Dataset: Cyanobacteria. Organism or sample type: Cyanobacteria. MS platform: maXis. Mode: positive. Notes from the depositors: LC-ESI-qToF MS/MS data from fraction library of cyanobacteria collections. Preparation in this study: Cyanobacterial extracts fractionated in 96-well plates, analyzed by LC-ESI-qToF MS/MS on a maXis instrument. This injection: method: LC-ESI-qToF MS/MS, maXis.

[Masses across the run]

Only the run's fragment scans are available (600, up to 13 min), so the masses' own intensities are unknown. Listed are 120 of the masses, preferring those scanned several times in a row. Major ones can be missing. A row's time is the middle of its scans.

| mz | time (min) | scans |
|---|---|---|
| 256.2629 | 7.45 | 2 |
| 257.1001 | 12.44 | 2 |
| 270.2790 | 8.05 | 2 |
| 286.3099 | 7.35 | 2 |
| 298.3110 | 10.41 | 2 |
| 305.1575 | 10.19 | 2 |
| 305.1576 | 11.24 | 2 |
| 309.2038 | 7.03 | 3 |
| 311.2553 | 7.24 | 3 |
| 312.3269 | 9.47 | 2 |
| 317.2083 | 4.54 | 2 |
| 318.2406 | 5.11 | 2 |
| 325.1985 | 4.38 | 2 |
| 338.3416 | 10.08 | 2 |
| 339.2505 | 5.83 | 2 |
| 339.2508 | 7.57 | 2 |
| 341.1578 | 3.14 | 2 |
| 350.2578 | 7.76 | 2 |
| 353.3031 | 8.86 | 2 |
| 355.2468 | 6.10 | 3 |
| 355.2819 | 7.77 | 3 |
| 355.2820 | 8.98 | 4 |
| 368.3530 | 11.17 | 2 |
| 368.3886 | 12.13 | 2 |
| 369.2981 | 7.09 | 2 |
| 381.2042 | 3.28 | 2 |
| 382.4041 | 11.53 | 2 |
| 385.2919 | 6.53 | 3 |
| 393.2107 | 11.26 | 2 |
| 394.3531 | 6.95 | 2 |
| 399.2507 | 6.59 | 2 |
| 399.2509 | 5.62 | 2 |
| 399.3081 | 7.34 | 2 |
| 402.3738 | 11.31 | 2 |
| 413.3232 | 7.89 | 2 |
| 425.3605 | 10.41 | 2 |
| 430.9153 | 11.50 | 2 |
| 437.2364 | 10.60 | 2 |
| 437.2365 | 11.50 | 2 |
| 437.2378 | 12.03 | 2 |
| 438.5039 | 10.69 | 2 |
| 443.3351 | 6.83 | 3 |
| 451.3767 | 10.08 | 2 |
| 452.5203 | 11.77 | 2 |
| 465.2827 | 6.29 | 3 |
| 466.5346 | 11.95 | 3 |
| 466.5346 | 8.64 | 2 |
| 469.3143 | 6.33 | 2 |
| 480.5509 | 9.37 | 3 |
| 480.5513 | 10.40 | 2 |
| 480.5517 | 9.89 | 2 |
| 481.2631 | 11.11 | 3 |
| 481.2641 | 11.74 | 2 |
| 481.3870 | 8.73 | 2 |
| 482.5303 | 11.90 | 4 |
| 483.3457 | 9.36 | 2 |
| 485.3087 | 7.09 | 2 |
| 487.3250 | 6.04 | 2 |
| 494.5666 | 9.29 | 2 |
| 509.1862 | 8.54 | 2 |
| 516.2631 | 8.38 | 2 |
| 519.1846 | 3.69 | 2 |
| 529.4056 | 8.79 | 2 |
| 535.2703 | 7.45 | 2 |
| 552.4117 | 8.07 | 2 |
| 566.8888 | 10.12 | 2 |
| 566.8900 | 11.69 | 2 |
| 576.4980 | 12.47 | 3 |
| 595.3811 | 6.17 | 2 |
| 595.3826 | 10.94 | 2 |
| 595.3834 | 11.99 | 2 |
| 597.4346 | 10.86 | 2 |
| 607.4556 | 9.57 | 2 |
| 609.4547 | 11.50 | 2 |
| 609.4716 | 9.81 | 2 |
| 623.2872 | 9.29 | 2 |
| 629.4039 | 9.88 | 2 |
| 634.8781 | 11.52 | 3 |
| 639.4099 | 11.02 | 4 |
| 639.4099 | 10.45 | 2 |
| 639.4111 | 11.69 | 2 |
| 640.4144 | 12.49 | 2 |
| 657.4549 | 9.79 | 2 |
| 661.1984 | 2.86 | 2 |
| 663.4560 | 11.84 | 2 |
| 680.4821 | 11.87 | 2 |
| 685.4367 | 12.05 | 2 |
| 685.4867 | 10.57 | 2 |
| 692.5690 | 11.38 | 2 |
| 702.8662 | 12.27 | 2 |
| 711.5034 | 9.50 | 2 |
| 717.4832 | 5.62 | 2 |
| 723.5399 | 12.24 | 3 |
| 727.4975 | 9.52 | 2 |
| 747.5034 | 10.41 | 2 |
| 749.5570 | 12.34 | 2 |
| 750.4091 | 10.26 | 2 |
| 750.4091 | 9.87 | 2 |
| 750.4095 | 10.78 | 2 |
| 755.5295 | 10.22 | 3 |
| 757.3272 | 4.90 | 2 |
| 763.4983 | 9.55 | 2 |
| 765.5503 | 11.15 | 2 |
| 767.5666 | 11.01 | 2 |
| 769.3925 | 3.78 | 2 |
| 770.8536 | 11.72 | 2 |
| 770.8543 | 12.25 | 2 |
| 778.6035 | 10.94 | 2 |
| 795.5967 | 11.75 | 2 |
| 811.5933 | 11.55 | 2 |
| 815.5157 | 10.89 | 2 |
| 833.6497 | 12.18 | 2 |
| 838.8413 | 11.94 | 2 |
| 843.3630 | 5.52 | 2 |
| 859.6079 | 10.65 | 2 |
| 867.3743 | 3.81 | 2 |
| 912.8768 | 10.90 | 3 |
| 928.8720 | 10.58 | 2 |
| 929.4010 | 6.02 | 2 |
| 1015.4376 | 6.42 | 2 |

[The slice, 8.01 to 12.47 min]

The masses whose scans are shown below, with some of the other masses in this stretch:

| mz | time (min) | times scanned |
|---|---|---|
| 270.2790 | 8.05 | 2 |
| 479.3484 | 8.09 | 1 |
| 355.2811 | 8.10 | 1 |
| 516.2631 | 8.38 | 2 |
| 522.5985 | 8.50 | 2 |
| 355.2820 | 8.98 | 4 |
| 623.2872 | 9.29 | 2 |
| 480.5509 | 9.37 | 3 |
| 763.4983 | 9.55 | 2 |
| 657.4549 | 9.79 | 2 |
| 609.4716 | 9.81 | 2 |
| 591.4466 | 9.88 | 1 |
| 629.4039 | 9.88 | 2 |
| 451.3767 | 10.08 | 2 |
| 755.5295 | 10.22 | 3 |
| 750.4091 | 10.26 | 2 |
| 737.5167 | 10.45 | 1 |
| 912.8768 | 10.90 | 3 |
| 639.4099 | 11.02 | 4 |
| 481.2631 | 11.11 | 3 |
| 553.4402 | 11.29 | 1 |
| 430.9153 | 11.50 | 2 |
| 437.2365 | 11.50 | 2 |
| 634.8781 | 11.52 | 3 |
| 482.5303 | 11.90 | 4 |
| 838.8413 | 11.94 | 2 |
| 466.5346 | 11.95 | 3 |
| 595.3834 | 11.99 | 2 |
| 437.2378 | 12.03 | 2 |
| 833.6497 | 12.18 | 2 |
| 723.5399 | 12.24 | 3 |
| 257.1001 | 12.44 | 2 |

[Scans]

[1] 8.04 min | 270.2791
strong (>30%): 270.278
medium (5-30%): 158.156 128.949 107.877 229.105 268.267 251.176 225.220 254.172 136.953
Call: Ion formula probably C17H36NO+. A better scan would help confirm this.

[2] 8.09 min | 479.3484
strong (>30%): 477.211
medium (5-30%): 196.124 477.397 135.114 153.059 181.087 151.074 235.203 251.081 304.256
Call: Ion formula probably C30H48NaO3+. Another ion of the same compound would help confirm this. Much of the strong signal is not assigned to this ion.

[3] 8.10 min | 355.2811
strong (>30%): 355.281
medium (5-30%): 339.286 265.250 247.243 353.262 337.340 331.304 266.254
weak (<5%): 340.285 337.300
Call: Ion formula probably C21H39O4+.

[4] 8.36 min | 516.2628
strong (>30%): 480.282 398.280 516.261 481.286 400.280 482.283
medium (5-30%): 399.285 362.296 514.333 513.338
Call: Ion C25H45Cl2NNaO4+, likely [M+Na]+ of C25H45Cl2NO4; structure open. (p = 0.86). Likely class: Fatty Acyls. A better scan would help confirm this.
Assigned peaks:
  480.282 C25H44ClNNaO4+ (HCl lost)
  516.261 C25H45Cl2NNaO4+ precursor

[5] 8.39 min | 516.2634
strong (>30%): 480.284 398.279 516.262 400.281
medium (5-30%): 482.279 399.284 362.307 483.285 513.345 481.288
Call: Ion C25H45Cl2NNaO4+, likely [M+Na]+ of C25H45Cl2NO4; structure open. (p = 0.87). Likely class: Fatty Acyls.
Assigned peaks:
  480.284 C25H44ClNNaO4+ (HCl lost)
  516.262 C25H45Cl2NNaO4+ precursor

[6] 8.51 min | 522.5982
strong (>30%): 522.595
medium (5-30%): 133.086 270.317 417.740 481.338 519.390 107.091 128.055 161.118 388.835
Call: Ion formula probably C36H76N+.

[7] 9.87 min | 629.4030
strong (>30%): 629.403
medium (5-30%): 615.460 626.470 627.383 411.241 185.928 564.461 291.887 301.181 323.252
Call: Ion formula probably C32H62KO9+. Another ion of the same compound would help confirm this.

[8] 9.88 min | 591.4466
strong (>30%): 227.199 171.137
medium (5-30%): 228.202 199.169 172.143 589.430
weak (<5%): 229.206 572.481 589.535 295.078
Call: [M+H]+ of C32H62O9; probably CCCCCCCCCCCC(=O)OCCOCCOCCOCCOCCOCCOC(=O)CCCCCCC or a near isomer. (p = 0.71).
Assigned peaks:
  171.137 C10H19O2+
  199.169 C12H23O2+
  227.199 C14H27O2+

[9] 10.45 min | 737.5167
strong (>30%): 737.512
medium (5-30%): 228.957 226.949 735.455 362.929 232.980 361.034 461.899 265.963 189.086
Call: Composition C40H74NaO10+; not identified further. Another ion of the same compound would help confirm this.

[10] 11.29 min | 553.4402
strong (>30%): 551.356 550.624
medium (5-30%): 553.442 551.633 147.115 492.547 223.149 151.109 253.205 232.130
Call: Ion formula probably C40H57O+. Much of the strong signal is not assigned to this ion.

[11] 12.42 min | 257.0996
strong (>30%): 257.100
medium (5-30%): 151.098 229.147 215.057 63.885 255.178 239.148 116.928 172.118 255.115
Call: Ion formula probably C10H18NaO6+.

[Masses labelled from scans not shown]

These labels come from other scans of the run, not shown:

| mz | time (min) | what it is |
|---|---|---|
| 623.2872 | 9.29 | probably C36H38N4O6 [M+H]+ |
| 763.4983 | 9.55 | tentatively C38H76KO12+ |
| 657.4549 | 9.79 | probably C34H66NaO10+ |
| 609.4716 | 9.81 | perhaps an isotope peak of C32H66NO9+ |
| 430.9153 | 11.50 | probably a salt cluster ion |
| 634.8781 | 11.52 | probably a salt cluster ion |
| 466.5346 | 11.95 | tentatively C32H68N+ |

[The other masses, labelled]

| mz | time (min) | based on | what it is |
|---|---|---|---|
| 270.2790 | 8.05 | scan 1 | tentatively C17H36NO+ |
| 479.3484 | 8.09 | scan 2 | tentatively C30H48NaO3+ (the spectrum may be mixed) |
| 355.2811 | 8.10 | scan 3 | tentatively C21H39O4+ |
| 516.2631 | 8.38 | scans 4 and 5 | probably C25H45Cl2NO4 [M+Na]+ |
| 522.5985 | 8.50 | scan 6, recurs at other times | tentatively C36H76N+ (perhaps background, or a peak's tail) |
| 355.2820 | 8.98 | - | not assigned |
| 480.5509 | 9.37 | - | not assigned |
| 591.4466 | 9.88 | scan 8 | likely CCCCCCCCCCCC(=O)OCCOCCOCCOCCOCCOCCOC(=O)CCCCCCC or an isomer, C32H62O9 [M+H]+, usually a lab contaminant |
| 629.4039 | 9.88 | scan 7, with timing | probably [M+K]+ of the molecule that gives 591.4466 (C32H62O9), usually a lab contaminant |
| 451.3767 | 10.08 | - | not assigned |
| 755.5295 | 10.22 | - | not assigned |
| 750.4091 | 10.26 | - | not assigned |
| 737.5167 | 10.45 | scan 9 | probably C40H74NaO10+ |
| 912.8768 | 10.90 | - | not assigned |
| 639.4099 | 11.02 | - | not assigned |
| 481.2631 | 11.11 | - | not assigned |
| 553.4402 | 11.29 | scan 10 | tentatively C40H57O+ (the spectrum may be mixed) |
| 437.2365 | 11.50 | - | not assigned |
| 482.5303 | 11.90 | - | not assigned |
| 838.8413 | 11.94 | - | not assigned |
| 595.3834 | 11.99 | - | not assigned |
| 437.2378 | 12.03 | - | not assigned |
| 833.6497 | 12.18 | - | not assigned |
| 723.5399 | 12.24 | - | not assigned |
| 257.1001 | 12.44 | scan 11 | tentatively C10H18NaO6+ |

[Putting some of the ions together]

- At 9.88 min, 2 masses probably come from one molecule, likely CCCCCCCCCCCC(=O)OCCOCCOCCOCCOCCOCCOC(=O)CCCCCCC or an isomer (C32H62O9), usually a lab contaminant: 591.4466 [M+H]+ and 629.4039 [M+K]+.